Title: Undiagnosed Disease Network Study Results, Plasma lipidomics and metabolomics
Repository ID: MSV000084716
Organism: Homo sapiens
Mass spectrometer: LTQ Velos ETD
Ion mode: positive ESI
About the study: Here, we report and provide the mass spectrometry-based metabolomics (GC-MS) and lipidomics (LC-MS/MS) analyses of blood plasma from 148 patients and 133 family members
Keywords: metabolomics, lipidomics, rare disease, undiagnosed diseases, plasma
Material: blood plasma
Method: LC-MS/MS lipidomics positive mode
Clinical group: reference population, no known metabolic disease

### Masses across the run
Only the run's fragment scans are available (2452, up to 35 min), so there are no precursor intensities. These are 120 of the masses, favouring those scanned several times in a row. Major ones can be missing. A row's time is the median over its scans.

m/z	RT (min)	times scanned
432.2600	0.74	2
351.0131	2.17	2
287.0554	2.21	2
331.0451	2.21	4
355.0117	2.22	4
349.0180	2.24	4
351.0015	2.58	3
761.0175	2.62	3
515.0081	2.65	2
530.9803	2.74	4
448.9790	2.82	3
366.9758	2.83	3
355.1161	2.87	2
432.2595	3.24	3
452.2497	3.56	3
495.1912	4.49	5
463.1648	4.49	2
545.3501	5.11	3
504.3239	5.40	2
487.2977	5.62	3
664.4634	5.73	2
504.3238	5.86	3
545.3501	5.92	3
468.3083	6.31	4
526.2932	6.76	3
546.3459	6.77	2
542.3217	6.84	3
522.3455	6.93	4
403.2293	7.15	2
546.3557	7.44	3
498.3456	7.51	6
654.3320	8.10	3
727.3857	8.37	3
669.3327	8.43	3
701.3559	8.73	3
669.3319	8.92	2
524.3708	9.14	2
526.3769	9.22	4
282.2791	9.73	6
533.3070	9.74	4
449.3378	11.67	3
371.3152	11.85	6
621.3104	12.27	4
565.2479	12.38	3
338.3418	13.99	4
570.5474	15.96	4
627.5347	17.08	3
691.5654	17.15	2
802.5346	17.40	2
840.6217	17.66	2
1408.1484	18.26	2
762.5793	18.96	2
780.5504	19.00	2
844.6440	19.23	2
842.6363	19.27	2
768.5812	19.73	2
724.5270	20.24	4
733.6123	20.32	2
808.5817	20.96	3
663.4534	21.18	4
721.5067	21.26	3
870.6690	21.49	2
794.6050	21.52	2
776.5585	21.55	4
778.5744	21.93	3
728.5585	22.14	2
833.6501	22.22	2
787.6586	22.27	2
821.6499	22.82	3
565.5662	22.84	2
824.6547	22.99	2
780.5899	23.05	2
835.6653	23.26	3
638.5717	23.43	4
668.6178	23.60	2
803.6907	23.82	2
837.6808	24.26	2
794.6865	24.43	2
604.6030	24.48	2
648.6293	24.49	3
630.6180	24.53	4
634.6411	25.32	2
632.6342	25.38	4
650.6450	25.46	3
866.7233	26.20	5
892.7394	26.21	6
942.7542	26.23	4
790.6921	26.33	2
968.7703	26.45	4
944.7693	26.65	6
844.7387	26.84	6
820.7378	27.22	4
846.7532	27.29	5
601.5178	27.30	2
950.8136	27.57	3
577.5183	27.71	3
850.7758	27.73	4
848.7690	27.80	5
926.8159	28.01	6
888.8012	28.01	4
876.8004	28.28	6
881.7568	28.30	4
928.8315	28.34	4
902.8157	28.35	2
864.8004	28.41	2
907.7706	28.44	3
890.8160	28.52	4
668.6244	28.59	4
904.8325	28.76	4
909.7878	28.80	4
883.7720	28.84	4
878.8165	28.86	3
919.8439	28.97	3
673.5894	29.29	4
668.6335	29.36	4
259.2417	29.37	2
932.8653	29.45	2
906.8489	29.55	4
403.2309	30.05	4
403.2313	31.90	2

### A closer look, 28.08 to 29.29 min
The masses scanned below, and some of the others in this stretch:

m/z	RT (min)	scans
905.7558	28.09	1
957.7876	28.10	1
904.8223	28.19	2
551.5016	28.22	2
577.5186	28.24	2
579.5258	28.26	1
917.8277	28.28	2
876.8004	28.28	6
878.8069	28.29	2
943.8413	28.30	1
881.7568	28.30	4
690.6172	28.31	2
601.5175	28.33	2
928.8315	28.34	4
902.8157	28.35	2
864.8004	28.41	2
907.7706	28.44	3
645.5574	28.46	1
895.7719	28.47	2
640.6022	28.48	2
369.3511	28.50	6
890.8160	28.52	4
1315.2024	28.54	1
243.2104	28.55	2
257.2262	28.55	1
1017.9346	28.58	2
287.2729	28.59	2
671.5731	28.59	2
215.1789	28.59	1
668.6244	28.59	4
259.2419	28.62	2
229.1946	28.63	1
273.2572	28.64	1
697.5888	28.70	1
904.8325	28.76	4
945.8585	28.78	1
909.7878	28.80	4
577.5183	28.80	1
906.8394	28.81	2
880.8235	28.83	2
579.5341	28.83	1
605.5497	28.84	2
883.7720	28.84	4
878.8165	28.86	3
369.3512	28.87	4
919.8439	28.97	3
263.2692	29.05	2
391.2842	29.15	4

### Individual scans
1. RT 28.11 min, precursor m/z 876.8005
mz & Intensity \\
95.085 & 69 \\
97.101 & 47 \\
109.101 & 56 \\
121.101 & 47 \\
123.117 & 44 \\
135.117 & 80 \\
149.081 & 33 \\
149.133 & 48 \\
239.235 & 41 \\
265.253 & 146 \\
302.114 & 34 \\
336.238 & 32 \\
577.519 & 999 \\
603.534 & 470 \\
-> Lipid: TG 52:2 (C55H102O6, [M+NH4]+).
Peak formulas, by exact mass:
95.085 = C7H11+
97.101 = C7H13+
109.101 = C8H13+
121.101 = C9H13+
123.117 = C9H15+
135.117 = C10H15+
149.133 = C11H17+
265.253 = C18H33O+
577.519 = C37H69O4+
603.534 = C39H71O4+

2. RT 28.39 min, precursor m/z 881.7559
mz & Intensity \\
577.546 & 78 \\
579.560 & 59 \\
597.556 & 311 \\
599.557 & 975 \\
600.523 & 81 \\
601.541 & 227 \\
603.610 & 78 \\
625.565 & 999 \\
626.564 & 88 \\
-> This mass peaks at the same time as that of scan 1, and the two masses fit one molecule, C55H102O6, as [M+NH4]+ there and [M+Na]+ here. The ion is then C55H102NaO6+.

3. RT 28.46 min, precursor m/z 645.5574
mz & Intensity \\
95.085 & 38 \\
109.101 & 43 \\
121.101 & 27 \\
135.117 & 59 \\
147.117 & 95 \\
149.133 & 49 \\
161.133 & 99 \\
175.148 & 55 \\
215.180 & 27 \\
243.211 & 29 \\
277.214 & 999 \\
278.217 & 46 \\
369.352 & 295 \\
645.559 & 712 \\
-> A weak lead: CE 16:1, C43H74O2, [M+Na]+. (p = 0.62).
Peak formulas, by exact mass:
109.101 = C8H13+
135.117 = C10H15+
147.117 = C11H15+
149.133 = C11H17+
161.133 = C12H17+
175.148 = C13H19+
277.214 = C16H30NaO2+
369.352 = C27H45+
645.559 = C43H74NaO2+ precursor

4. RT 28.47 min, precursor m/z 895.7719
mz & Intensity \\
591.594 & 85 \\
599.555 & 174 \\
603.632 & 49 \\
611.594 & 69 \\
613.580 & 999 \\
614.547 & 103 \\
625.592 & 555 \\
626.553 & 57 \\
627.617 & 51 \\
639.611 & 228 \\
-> Ion formula C56H104NaO6+; adduct and structure open. A better scan would help confirm this.

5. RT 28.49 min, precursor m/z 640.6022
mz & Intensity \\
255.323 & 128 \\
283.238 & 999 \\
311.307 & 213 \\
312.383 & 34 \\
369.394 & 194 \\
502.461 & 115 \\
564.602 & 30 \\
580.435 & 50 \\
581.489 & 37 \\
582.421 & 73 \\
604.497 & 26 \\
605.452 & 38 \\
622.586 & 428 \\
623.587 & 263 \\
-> Elutes with scan 3, and together they fit one molecule, C43H74O2, as [M+Na]+ there and [M+NH4]+ here. So this ion is probably C43H78NO2+.

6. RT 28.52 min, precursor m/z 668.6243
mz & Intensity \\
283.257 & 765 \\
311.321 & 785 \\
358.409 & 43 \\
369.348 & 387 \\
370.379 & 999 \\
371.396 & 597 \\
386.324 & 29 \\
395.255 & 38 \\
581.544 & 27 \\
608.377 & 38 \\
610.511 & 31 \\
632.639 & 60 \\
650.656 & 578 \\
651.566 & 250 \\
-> Best ion formula, uncertain: C45H80NO2+. The selected precursor is its M+2 isotope peak.

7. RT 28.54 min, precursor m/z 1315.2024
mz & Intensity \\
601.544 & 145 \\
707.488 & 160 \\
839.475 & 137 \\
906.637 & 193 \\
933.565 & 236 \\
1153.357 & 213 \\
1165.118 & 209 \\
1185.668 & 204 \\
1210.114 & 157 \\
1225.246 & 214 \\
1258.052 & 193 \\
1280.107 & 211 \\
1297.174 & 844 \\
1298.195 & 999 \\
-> Ion formula C90H156NO4+; adduct and structure open. This ion alone may not settle the call.

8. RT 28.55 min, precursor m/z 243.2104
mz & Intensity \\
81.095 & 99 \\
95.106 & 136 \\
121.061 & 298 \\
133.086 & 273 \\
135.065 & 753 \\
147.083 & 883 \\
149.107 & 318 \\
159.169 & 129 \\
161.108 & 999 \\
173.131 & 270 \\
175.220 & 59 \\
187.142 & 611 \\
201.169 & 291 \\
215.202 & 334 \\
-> Ion formula C18H27+; adduct and structure open. A better scan would help confirm this. Much of the strong signal is not assigned to this ion.

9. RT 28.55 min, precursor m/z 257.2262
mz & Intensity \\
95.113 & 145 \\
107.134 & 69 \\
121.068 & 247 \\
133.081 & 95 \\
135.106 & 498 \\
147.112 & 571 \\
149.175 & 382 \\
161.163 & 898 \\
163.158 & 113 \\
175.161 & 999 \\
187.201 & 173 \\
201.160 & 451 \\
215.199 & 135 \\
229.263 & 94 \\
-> Ion formula C19H29+; adduct and structure open. A better scan would help confirm this. Much of the strong signal is not assigned to this ion.

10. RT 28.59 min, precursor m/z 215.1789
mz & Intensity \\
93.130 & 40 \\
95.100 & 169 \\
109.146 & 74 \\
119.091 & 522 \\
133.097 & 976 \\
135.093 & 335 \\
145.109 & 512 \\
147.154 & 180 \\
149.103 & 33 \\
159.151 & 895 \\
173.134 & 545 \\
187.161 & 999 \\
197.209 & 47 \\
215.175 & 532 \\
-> No annotation.

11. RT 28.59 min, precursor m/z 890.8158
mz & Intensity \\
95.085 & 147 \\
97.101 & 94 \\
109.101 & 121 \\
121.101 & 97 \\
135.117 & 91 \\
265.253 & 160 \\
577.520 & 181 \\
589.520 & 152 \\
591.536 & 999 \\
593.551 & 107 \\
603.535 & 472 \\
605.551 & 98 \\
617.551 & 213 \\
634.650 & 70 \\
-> Level 3: TG 53:2 | C56H104O6 | [M+NH4]+.
Peak formulas, by exact mass:
95.085 = C7H11+
97.101 = C7H13+
109.101 = C8H13+
121.101 = C9H13+
135.117 = C10H15+
265.253 = C18H33O+
577.520 = C37H69O4+
589.520 = C38H69O4+
591.536 = C38H71O4+
593.551 = C38H73O4+
603.535 = C39H71O4+
605.551 = C39H73O4+
617.551 = C40H73O4+
634.650 = C42H84NO2+

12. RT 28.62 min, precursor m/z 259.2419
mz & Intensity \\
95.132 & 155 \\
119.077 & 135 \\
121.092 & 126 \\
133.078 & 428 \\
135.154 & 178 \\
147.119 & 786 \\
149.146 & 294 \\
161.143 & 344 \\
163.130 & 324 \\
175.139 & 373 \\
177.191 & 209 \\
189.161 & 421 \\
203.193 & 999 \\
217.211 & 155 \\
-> Ion formula C19H31+; adduct and structure open. A better scan would help confirm this. Much of the strong signal is not assigned to this ion.

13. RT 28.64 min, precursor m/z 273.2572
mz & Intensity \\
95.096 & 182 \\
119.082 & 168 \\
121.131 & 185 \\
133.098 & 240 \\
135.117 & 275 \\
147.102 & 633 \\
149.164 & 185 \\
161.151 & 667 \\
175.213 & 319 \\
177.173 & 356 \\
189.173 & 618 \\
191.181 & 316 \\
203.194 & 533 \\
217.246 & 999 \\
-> Fragments with one fitting formula: 135.117 C10H15+.

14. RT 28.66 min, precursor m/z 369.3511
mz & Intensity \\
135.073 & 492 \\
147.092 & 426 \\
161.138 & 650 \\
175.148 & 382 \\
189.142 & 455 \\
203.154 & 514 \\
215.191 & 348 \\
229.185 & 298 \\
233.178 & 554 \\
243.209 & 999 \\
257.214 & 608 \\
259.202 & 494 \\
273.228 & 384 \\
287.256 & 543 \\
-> Best ion formula, uncertain: C27H45+. A better scan would help confirm this. Much of the strong signal is not assigned to this ion.

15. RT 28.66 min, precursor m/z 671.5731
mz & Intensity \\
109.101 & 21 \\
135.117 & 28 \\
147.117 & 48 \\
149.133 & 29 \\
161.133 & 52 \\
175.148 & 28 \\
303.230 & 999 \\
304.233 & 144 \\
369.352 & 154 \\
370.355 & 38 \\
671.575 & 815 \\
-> A weak lead: CE 18:2, C45H76O2, [M+Na]+. (p = 0.57).
Peak formulas, by exact mass:
147.117 = C11H15+
161.133 = C12H17+
303.230 = C18H32NaO2+
369.352 = C27H45+
671.575 = C45H76NaO2+ precursor

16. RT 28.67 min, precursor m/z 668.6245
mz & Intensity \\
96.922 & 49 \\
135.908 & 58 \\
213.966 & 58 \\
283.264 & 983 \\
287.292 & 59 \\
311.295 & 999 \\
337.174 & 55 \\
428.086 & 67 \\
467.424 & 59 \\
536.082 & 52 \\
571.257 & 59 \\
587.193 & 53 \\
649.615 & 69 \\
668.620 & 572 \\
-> A weak lead: CE 18:2, C45H76O2, [M+NH4]+. The selected precursor is its M+2 isotope peak. (p = 0.58)

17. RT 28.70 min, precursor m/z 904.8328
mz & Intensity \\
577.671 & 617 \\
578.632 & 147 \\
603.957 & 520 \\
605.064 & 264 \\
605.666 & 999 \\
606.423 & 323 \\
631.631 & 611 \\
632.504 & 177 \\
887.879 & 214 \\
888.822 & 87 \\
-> Best ion formula, uncertain: C57H110NO6+.

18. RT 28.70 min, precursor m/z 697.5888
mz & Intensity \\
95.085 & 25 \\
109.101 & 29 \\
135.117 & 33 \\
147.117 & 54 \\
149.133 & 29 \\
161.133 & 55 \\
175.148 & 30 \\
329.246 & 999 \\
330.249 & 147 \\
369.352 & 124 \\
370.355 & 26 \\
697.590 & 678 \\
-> Likely formula C47H78O2 ([M+Na]+, ion C47H78NaO2+). (p = 0.94).
Peak formulas, by exact mass:
147.117 = C11H15+
161.133 = C12H17+
329.246 = C20H34NaO2+
369.352 = C27H45+
697.590 = C47H78NaO2+ precursor

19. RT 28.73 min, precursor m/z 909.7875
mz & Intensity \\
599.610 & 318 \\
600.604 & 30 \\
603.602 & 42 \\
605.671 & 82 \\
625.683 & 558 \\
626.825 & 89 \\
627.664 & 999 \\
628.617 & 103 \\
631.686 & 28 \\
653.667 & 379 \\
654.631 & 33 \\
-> Ion formula C57H106NaO6+; adduct and structure open. A better scan would help confirm this.

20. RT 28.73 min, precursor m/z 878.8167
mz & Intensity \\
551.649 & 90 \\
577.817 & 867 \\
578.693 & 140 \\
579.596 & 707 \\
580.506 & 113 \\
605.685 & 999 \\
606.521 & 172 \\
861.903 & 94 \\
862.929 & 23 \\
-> Best ion formula, uncertain: C55H108NO6+. (p = 0.79).
Peak formulas, by exact mass:
606.521 = C38H70O5+•

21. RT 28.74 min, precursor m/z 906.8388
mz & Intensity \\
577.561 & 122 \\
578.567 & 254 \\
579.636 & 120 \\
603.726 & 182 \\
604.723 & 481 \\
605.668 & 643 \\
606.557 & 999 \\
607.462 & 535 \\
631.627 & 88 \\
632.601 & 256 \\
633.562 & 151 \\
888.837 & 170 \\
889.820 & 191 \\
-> Best ion formula, uncertain: C57H110NO6+. The selected precursor is its M+2 isotope peak.

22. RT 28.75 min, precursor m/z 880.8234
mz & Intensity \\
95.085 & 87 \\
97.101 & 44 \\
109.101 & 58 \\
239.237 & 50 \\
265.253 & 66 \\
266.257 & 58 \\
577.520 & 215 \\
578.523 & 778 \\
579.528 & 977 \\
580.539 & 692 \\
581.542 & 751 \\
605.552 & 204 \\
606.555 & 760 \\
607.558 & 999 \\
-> Ion formula C55H108NO6+; adduct and structure open. The selected precursor is its M+2 isotope peak.

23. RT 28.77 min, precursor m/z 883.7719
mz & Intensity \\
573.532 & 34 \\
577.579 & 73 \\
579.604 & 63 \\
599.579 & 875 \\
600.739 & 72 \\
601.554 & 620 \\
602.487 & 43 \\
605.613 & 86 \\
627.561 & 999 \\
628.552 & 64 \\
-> Ion formula C55H104NaO6+; adduct and structure open. A better scan would help confirm this.

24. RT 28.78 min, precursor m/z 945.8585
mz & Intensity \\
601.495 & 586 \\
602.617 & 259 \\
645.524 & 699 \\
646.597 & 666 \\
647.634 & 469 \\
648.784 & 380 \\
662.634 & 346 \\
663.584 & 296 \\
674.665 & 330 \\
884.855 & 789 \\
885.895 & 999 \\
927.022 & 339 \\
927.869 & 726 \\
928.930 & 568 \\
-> Best ion formula, uncertain: C59H113N2O6+. This ion alone may not settle the call.

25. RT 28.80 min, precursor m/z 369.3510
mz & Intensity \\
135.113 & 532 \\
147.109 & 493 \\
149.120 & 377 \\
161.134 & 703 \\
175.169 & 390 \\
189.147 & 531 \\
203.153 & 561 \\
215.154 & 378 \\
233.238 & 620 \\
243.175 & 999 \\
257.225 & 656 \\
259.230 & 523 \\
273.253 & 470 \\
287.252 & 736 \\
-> Ion formula C27H45+; adduct and structure open. A better scan would help confirm this. Much of the strong signal is not assigned to this ion.

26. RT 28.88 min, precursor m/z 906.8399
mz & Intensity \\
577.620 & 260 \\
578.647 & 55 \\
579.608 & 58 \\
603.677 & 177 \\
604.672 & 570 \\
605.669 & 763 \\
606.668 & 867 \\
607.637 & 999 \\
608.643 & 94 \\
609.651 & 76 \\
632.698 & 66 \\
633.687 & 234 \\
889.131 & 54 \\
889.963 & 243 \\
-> Best ion formula, uncertain: C57H110NO6+. The selected precursor is its M+2 isotope peak.

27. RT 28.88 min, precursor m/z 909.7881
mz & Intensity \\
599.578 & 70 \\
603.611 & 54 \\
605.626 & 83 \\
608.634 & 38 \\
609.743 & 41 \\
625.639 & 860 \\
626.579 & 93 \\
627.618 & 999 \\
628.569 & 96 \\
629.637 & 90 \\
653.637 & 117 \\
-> Ion formula C57H106NaO6+; adduct and structure open. A better scan would help confirm this.

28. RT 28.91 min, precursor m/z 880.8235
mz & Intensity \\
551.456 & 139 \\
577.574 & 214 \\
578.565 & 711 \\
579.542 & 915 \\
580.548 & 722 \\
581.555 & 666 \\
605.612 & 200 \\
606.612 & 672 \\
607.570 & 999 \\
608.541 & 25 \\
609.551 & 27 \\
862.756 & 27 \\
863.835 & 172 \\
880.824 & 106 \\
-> Ion formula C55H108NO6+; adduct and structure open. The selected precursor is its M+2 isotope peak.

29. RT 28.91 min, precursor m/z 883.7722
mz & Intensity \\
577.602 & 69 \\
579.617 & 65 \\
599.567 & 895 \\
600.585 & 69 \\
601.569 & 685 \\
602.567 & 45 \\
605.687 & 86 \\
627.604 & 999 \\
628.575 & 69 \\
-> Ion formula C55H104NaO6+; adduct and structure open. A better scan would help confirm this.

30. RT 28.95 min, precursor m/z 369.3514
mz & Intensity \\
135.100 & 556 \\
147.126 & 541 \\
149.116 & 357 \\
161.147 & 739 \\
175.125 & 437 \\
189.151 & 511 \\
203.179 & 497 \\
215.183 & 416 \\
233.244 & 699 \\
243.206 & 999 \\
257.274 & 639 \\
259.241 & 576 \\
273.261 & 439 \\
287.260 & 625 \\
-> Best ion formula, uncertain: C27H45+. A better scan would help confirm this. Much of the strong signal is not assigned to this ion.

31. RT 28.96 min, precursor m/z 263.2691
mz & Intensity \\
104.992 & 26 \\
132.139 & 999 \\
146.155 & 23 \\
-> Best ion formula, uncertain: C14H35N2O2+. (p = 0.74).
Peak formulas, by exact mass:
132.139 = C7H18NO+

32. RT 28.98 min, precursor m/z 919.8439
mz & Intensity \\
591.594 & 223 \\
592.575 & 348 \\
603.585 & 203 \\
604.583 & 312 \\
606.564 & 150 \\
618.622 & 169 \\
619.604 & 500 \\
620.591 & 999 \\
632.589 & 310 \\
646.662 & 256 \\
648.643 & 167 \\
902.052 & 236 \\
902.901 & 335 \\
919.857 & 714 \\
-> Best ion formula, uncertain: C57H111N2O6+. This ion alone may not settle the call.

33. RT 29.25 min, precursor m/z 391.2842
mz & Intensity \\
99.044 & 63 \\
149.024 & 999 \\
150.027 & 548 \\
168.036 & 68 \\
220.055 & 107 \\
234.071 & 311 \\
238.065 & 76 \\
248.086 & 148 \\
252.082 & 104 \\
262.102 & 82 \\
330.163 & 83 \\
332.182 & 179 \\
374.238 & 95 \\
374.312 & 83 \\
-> Likely formula C24H38O4 ([M+H]+, ion C24H39O4+).

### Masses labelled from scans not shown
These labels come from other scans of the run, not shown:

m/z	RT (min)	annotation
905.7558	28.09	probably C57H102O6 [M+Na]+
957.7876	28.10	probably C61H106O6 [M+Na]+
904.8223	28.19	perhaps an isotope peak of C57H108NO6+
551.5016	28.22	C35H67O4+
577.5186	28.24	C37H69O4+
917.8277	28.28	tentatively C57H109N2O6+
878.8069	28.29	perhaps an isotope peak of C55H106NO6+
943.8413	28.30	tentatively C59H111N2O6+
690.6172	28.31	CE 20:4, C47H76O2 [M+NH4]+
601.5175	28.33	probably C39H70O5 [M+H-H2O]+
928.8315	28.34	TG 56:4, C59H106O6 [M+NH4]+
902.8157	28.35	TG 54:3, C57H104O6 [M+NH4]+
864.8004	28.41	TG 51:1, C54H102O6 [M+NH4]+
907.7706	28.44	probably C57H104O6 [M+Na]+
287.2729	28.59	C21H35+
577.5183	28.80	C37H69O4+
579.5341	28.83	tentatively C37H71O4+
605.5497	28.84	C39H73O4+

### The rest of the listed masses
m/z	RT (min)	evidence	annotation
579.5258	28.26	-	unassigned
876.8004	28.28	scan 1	TG 52:2, C55H102O6 [M+NH4]+
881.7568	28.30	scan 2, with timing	probably [M+Na]+ of the molecule that gives 876.8004 (TG 52:2)
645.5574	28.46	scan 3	tentatively CE 16:1, C43H74O2 [M+Na]+
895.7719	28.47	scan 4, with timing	probably [M+Na]+ of the molecule that gives 890.8160 (TG 53:2)
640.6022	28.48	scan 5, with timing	probably [M+NH4]+ of the molecule that gives 645.5574 (tentatively CE 16:1)
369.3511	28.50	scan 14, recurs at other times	tentatively C27H45+ (the spectrum may be mixed) (perhaps background, or a peak's tail)
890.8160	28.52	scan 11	TG 53:2, C56H104O6 [M+NH4]+
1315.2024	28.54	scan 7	probably C90H156NO4+
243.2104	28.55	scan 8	probably C18H27+ (the spectrum may be mixed)
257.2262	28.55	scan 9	probably C19H29+ (the spectrum may be mixed)
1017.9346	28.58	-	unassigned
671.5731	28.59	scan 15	tentatively CE 18:2, C45H76O2 [M+Na]+
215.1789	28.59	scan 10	unassigned
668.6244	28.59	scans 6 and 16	perhaps an isotope peak of C45H80NO2+
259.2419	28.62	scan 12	probably C19H31+ (the spectrum may be mixed)
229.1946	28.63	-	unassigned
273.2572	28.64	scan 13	unassigned
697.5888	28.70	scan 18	probably C47H78O2 [M+Na]+
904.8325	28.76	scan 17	tentatively C57H110NO6+
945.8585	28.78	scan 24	tentatively C59H113N2O6+
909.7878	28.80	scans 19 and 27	probably C57H106NaO6+
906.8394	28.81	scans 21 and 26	perhaps an isotope peak of C57H110NO6+
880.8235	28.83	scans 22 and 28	perhaps an isotope peak of C55H108NO6+
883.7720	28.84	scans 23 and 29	probably C55H104NaO6+
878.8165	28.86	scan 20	tentatively C55H108NO6+
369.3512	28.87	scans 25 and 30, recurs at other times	probably C27H45+ (the spectrum may be mixed) (perhaps background, or a peak's tail)
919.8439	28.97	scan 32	tentatively C57H111N2O6+
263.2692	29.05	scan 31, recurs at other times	tentatively C14H35N2O2+ (perhaps background, or a peak's tail)
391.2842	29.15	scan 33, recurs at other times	probably C24H38O4 [M+H]+ (perhaps background, or a peak's tail)

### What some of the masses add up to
- At 28.28 min, 2 masses probably come from one molecule, TG 52:2 (C55H102O6): 876.8004 [M+NH4]+ and 881.7568 [M+Na]+.
- At 28.46 min, 2 masses probably come from one molecule, tentatively CE 16:1 (C43H74O2): 645.5574 [M+Na]+ and 640.6022 [M+NH4]+.
- At 28.52 min, 2 masses probably come from one molecule, TG 53:2 (C56H104O6): 890.8160 [M+NH4]+ and 895.7719 [M+Na]+.